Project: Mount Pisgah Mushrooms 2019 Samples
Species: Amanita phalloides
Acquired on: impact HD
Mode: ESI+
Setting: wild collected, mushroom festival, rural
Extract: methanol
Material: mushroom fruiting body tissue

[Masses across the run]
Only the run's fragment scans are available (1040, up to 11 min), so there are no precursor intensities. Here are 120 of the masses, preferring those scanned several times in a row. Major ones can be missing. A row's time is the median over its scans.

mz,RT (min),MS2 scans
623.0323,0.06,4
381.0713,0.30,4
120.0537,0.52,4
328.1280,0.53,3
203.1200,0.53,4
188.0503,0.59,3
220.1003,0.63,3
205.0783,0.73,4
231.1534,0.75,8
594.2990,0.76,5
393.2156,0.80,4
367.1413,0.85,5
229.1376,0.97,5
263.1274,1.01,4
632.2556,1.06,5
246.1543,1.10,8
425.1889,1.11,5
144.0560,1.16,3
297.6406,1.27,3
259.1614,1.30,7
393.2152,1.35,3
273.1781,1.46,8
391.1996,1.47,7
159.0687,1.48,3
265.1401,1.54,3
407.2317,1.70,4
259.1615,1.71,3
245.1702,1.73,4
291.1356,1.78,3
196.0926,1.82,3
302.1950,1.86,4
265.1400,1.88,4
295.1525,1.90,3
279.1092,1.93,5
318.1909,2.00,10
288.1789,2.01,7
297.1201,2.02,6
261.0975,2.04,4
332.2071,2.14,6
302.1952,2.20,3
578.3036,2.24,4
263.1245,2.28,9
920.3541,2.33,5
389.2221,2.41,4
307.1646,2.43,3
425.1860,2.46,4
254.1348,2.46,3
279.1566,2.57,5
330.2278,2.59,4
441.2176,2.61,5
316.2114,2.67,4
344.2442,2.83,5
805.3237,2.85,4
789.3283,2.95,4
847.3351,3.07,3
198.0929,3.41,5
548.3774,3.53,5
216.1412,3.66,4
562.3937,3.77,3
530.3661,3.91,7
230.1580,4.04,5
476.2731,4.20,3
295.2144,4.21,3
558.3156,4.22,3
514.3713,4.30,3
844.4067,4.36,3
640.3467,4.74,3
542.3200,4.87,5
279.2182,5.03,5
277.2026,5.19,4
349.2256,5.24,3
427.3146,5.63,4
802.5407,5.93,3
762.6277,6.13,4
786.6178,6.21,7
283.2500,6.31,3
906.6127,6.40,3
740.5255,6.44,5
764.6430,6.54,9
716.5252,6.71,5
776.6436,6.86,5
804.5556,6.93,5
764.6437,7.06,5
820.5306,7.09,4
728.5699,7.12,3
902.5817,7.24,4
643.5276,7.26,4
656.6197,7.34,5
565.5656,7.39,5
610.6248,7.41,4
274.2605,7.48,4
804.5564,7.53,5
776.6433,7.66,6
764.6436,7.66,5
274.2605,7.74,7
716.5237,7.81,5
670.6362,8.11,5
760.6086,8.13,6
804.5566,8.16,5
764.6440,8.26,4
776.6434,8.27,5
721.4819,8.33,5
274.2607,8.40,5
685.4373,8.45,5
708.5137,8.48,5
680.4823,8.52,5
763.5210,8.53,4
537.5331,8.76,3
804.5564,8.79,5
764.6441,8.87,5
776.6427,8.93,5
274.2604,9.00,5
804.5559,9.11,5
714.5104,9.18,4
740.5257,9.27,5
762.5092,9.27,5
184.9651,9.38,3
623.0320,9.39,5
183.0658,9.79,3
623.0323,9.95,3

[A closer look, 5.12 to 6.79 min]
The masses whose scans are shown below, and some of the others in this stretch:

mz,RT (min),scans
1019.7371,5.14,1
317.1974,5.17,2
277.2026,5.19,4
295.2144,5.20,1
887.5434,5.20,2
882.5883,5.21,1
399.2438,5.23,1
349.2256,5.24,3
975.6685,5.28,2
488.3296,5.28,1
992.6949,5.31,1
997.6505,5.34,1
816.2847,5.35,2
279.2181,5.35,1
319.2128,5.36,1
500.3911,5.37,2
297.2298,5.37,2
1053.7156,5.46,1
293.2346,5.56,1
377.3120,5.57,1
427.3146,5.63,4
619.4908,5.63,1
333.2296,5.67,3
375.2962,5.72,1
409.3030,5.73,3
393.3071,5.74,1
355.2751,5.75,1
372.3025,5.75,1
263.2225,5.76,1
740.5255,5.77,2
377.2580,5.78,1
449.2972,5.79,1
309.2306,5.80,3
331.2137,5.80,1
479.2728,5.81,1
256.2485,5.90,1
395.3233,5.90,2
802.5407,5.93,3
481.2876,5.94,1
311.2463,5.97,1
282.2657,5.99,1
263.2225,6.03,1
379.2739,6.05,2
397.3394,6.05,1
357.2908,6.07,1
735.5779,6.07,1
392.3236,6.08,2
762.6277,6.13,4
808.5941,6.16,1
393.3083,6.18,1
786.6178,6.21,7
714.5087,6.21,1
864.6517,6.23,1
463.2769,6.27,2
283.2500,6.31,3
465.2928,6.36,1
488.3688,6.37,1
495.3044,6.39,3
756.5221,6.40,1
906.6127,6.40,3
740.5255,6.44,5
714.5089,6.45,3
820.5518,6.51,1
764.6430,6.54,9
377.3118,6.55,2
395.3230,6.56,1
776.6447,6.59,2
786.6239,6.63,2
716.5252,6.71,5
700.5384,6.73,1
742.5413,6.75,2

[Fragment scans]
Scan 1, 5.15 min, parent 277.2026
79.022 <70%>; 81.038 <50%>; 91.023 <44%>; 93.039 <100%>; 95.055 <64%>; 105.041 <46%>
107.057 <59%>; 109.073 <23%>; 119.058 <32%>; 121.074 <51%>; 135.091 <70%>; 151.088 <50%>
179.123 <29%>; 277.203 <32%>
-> By mass alone: 135.091 C8H11N2+. No confident formula. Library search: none.

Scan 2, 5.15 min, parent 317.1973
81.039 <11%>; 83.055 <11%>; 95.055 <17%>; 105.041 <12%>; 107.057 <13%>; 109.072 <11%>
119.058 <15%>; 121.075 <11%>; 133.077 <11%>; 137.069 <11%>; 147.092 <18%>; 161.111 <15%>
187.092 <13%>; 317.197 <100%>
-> By mass alone: 147.092 C9H11N2+. No confident formula. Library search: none.

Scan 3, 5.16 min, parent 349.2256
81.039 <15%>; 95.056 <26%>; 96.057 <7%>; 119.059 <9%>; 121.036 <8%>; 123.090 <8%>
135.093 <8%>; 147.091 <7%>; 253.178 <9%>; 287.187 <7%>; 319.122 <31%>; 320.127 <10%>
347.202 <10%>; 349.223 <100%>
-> By mass alone: 147.091 C9H11N2+. No confident formula. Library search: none.

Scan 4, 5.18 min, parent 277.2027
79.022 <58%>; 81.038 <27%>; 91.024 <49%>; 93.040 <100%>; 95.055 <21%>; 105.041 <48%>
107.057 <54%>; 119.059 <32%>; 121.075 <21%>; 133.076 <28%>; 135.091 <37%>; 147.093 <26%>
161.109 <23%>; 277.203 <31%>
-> By mass alone: 135.091 C8H11N2+, 133.076 C8H9N2+, 121.075 C7H9N2+. No confident formula. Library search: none.

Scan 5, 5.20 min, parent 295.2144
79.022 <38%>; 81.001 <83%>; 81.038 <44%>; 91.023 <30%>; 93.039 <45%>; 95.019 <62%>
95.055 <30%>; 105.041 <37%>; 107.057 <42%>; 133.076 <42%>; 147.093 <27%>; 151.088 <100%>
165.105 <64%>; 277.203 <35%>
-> Precursor loses H2O to 277.203. By mass alone: 133.076 C8H9N2+. No confident formula. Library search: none.

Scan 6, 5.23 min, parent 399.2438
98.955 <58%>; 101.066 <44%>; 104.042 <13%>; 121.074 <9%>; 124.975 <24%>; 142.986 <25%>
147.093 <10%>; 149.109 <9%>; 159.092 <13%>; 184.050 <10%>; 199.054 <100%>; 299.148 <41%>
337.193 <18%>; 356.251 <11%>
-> By mass alone: 159.092 C10H11N2+. No confident formula. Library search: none.

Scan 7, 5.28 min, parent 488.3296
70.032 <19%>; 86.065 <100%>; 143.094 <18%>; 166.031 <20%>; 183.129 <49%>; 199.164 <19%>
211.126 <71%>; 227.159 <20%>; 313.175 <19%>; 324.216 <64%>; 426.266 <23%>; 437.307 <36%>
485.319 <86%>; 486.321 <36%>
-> No confident formula. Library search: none.

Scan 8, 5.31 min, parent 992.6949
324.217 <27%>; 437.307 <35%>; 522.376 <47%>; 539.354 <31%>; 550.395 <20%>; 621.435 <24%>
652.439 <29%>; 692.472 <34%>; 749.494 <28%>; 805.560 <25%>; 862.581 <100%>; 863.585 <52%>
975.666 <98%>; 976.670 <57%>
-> Precursor loses NH3 to 975.666. No confident formula. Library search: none.

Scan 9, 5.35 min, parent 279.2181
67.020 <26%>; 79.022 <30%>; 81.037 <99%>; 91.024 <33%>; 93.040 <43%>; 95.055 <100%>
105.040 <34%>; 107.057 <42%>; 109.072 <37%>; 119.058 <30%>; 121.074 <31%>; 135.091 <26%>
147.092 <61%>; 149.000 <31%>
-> By mass alone: 135.091 C8H11N2+. No confident formula. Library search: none.

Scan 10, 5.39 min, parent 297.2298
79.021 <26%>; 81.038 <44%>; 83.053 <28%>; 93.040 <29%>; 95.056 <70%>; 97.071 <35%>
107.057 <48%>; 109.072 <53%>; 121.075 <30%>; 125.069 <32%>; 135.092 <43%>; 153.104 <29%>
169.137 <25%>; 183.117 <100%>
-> By mass alone: 135.092 C8H11N2+. No confident formula. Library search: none.

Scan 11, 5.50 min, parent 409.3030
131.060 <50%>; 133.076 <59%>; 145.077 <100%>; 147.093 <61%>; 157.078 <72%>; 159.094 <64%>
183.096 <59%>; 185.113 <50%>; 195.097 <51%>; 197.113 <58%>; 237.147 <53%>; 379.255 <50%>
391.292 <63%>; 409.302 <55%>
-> Precursor loses H2O to 391.292. By mass alone: 133.076 C8H9N2+, 131.060 C8H7N2+. No confident formula. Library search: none.

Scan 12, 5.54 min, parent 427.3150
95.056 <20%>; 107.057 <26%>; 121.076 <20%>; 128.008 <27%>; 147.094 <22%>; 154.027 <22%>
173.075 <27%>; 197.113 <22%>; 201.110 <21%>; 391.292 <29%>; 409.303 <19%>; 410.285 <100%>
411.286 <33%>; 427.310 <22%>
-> Precursor loses H2O to 409.303, 2 H2O to 391.292. By mass alone: 121.076 C7H9N2+. No confident formula. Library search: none.

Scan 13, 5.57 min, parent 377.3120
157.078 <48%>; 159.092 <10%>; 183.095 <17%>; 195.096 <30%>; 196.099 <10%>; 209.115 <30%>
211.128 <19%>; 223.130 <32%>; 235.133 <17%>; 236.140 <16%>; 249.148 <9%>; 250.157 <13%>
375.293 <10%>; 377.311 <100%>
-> By mass alone: 159.092 C10H11N2+. Often a marker: 159.092 (tryptophan immonium); isomers are possible. No confident formula. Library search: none.

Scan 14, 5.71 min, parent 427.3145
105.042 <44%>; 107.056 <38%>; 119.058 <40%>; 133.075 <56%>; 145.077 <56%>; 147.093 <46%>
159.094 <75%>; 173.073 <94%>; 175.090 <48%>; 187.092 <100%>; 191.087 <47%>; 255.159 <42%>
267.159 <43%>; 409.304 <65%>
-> Precursor loses H2O to 409.304. No confident formula. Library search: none.

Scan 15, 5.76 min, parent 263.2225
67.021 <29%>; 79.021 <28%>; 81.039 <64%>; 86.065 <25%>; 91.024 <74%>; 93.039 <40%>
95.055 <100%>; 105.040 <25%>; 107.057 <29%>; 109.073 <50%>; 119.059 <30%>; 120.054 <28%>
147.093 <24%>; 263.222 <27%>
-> No confident formula. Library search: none.

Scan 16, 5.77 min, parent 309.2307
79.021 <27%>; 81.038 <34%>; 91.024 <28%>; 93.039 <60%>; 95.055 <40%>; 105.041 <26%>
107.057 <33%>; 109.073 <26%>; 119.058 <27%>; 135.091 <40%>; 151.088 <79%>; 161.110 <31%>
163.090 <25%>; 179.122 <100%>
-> By mass alone: 135.091 C8H11N2+. No confident formula. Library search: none.

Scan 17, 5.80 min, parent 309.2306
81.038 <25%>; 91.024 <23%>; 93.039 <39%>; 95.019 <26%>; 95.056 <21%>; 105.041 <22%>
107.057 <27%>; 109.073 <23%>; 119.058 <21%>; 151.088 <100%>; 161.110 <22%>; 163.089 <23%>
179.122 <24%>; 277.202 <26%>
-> No confident formula. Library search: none.

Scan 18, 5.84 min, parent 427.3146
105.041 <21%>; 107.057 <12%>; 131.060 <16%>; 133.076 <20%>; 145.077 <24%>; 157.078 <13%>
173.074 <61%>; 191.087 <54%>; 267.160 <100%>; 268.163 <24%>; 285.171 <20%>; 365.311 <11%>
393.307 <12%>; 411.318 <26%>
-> By mass alone: 133.076 C8H9N2+, 131.060 C8H7N2+. No confident formula. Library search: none.

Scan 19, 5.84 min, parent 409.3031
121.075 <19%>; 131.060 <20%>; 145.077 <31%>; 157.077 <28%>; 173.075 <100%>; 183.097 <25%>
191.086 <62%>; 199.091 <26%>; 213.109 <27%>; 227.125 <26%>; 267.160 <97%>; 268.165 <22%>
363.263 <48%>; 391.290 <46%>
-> By mass alone: 131.060 C8H7N2+, 121.075 C7H9N2+. No confident formula. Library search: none.

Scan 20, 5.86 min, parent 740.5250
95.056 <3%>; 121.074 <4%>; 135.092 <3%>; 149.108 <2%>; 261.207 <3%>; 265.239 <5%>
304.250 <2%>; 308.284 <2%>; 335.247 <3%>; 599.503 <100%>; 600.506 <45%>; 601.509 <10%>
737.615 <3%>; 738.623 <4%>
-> Level 3: PE 36:4 | C41H74NO8P | [M+H]+. Only the total of carbons and double bonds is known.
Peak formulas, by exact mass: 599.503 C39H67O4+ loss of C2H8NO4P

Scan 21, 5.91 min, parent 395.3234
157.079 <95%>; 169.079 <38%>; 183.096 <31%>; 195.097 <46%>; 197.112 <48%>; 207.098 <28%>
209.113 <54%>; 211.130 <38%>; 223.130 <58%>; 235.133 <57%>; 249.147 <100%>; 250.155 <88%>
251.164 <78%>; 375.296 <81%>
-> No confident formula. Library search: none.

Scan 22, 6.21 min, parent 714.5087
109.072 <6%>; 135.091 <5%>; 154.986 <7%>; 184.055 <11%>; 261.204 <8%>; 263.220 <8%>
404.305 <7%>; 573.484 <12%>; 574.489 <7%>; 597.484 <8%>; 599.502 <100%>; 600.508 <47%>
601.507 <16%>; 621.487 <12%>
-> Ion C39H73NO8P+, likely [M+H]+ of C39H72NO8P; structure open. Confidence 0.74.
Peak formulas, by exact mass: 263.220 C14H31O4+; 621.487 C34H70O7P+ loss of C5H3NO

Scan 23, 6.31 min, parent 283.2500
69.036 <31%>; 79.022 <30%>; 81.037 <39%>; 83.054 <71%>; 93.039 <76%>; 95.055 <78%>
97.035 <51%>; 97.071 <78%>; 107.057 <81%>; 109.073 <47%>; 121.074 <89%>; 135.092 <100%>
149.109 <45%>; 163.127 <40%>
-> No confident formula. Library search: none.

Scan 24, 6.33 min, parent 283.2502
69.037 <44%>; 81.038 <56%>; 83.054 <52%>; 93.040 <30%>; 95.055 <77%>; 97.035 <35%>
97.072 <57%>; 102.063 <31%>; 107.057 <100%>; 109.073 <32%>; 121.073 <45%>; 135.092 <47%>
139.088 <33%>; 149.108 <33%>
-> No confident formula. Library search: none.

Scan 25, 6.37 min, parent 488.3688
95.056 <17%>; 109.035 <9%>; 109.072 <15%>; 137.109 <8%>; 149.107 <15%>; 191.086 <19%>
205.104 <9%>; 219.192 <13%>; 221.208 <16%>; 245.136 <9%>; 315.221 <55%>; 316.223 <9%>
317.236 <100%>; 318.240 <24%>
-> By mass alone: 149.107 C9H13N2+. No confident formula. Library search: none.

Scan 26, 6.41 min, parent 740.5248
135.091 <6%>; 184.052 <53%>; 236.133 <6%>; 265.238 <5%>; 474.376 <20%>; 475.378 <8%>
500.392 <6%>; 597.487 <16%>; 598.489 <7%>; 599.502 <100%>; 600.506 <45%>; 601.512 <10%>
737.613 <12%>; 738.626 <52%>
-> phosphatidylethanolamine; PE 36:4; C41H74NO8P; [M+H]+.
Peak formulas, by exact mass: 599.502 C39H67O4+ loss of C2H8NO4P

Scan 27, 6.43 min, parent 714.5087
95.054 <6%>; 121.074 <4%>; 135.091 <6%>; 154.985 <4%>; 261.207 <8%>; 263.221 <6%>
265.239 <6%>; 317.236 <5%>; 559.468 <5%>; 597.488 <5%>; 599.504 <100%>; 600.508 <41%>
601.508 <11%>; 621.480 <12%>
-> Best ion formula, uncertain: C39H73NO8P+. Confidence 0.78.
Peak formulas, by exact mass: 261.207 C14H29O4+; 263.221 C14H31O4+

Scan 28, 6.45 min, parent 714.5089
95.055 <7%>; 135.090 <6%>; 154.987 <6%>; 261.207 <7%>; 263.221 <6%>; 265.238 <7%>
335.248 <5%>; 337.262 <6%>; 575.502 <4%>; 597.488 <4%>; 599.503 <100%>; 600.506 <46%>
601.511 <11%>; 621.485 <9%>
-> Best ion formula, uncertain: C39H73NO8P+. Confidence 0.78.
Peak formulas, by exact mass: 261.207 C14H29O4+; 263.221 C14H31O4+; 621.485 C34H70O7P+ loss of C5H3NO

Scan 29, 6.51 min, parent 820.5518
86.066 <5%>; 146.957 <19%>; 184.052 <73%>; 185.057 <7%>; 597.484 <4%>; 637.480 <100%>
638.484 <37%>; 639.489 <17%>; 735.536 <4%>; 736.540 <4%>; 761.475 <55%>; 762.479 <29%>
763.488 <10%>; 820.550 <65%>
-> Best ion formula, uncertain: C46H79NO9P+. Confidence 0.51.
Peak formulas, by exact mass: 761.475 C43H70O9P+ loss of C3H9N; 762.479 C43H71O9P+•; 763.488 C43H72O9P+ loss of C3H7N; 820.550 precursor

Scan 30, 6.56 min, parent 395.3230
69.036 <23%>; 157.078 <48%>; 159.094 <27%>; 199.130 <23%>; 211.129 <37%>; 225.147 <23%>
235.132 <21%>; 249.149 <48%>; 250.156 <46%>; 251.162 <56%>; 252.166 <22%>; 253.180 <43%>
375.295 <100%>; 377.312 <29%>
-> Precursor loses H2O to 377.312. No confident formula. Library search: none.

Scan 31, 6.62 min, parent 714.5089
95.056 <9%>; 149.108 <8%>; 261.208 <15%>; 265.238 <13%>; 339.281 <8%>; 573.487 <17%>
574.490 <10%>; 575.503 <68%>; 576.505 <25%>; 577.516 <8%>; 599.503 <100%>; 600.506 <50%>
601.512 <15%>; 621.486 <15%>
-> Ion C39H73NO8P+, likely [M+H]+ of C39H72NO8P; structure open. Confidence 0.74.
Peak formulas, by exact mass: 261.208 C17H27NO+•; 573.487 C37H65O4+ loss of C2H8NO4P; 575.503 C37H67O4+ loss of C2H6NO4P; 621.486 C34H70O7P+ loss of C5H3NO

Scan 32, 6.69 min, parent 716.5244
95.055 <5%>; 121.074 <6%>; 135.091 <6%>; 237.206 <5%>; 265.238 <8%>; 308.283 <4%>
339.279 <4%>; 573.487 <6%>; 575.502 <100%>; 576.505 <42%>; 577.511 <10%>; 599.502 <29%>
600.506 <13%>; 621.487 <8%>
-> Lipid: PE 34:2 (C39H74NO8P, [M+H]+).
Peak formulas, by exact mass: 573.487 C37H65O4+; 575.502 C37H67O4+ loss of C2H8NO4P; 621.487 C34H70O7P+ loss of C5H5NO

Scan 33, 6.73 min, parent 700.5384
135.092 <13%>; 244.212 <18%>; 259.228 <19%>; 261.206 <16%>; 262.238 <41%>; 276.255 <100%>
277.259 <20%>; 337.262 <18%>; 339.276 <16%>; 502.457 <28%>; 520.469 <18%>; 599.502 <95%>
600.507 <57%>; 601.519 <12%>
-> A weak lead: HexCer 33:2;O3, C39H73NO9, [M+H]+. Confidence 0.54.
Peak formulas, by exact mass: 259.228 C18H29N+•; 261.206 C14H29O4+; 262.238 C14H32NO3+; 276.255 C15H34NO3+; 337.262 C20H35NO3+•

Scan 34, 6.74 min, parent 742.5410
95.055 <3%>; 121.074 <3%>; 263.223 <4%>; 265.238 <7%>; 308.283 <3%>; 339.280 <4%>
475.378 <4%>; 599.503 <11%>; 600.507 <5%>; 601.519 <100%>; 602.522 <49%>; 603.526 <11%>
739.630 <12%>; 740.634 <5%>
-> phosphatidylethanolamine; PE 36:3; C41H76NO8P; [M+H]+. Sum composition; the individual chains are not resolved.
Peak formulas, by exact mass: 263.223 C14H31O4+; 599.503 C39H67O4+; 601.519 C39H69O4+ loss of C2H8NO4P

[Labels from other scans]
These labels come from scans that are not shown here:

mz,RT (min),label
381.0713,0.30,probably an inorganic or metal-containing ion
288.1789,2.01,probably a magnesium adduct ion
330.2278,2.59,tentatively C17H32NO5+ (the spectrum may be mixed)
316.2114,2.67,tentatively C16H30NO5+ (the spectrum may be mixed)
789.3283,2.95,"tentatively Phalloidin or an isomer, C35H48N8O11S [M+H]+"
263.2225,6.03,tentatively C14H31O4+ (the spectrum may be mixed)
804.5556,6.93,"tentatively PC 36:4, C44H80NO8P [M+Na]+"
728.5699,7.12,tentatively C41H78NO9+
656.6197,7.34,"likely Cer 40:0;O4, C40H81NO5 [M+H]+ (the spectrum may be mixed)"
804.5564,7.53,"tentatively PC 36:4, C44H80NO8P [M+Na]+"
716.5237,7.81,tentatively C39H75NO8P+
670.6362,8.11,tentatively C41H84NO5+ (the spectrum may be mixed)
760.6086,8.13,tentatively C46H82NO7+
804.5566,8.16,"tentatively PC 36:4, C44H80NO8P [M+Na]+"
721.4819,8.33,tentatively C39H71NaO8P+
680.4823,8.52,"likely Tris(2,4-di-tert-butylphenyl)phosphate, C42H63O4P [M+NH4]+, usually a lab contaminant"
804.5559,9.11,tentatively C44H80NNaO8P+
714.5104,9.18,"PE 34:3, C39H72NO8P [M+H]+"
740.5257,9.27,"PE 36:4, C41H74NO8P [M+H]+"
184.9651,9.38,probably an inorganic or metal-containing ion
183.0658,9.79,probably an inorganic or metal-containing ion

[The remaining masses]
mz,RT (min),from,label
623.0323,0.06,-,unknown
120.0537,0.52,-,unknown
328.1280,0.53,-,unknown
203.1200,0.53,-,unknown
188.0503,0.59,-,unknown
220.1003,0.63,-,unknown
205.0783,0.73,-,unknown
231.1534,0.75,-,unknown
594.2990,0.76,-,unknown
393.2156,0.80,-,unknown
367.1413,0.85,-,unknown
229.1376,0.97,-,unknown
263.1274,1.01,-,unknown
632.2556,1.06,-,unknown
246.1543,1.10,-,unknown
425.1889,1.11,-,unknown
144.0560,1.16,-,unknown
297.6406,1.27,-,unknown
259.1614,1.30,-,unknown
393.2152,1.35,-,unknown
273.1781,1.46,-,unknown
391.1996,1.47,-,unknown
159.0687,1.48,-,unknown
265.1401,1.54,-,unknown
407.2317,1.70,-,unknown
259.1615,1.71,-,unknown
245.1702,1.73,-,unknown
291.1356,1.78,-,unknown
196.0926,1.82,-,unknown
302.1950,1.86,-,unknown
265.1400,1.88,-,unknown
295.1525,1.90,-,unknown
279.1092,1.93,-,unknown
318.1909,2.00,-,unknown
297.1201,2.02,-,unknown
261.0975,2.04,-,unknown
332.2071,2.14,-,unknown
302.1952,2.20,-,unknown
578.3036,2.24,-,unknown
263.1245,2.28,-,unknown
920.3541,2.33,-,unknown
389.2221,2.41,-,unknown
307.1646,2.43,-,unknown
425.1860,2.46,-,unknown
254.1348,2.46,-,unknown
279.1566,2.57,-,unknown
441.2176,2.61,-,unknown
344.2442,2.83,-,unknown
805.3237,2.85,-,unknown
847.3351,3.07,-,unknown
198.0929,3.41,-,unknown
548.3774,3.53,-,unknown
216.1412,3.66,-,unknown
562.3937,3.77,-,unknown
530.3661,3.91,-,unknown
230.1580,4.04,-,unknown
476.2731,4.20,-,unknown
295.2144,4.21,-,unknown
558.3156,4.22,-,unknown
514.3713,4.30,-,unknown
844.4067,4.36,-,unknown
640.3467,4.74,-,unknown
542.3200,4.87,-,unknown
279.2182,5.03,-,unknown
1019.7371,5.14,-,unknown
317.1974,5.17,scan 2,unknown
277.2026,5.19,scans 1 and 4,unknown
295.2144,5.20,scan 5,unknown
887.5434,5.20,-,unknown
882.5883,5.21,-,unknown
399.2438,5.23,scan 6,unknown
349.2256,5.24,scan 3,unknown
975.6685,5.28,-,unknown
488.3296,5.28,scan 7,unknown
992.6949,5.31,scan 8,unknown
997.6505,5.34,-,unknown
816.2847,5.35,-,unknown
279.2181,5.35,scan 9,unknown
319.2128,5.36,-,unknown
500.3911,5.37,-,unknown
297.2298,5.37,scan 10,unknown
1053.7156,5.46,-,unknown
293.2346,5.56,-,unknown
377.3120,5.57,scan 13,unknown
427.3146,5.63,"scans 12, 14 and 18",unknown
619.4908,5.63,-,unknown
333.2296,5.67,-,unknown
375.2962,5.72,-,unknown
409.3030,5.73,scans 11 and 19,unknown
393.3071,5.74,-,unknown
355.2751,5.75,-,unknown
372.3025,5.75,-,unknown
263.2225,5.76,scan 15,unknown
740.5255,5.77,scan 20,"PE 36:4, C41H74NO8P [M+H]+"
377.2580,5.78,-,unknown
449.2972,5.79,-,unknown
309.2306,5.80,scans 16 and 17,unknown
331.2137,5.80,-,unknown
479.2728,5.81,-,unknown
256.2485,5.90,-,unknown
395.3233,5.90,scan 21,unknown
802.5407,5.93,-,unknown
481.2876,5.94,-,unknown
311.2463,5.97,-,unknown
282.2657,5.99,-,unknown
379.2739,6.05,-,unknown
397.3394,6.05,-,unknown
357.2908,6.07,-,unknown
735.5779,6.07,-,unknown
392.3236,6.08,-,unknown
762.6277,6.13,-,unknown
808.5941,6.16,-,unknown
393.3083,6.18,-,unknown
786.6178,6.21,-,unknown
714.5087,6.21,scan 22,probably C39H72NO8P [M+H]+
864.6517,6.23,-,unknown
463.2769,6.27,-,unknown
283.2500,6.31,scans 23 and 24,unknown
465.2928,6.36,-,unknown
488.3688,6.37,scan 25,unknown
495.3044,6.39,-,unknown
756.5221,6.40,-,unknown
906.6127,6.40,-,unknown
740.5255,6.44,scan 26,"PE 36:4, C41H74NO8P [M+H]+"
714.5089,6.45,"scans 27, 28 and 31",probably C39H72NO8P [M+H]+
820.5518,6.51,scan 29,tentatively C46H79NO9P+
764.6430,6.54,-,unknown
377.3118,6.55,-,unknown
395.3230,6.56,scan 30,unknown
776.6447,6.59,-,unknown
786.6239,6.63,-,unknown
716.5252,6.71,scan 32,"PE 34:2, C39H74NO8P [M+H]+"
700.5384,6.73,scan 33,"tentatively HexCer 33:2;O3, C39H73NO9 [M+H]+"
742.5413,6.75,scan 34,"PE 36:3, C41H76NO8P [M+H]+"
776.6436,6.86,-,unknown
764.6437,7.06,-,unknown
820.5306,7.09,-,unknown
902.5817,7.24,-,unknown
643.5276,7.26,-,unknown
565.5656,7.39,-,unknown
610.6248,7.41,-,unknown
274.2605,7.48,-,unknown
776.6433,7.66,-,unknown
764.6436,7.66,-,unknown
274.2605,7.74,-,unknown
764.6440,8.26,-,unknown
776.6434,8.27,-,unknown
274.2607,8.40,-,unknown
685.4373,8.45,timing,"probably [M+Na]+ of the molecule that gives 680.4823 (likely Tris(2,4-di-tert-butylphenyl)phosphate), usually a lab contaminant"
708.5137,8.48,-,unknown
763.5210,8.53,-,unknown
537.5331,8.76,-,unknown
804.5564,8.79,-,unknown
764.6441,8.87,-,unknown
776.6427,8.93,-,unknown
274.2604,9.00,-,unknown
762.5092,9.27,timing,probably [M+Na]+ of the molecule that gives 740.5257 (PE 36:4)
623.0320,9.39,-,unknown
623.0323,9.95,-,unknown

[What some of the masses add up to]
- At 8.52 min, 2 masses probably come from one molecule, likely Tris(2,4-di-tert-butylphenyl)phosphate (C42H63O4P), usually a lab contaminant: 680.4823 [M+NH4]+ and 685.4373 [M+Na]+.
- At 9.27 min, 2 masses probably come from one molecule, PE 36:4 (C41H74NO8P): 740.5257 [M+H]+ and 762.5092 [M+Na]+.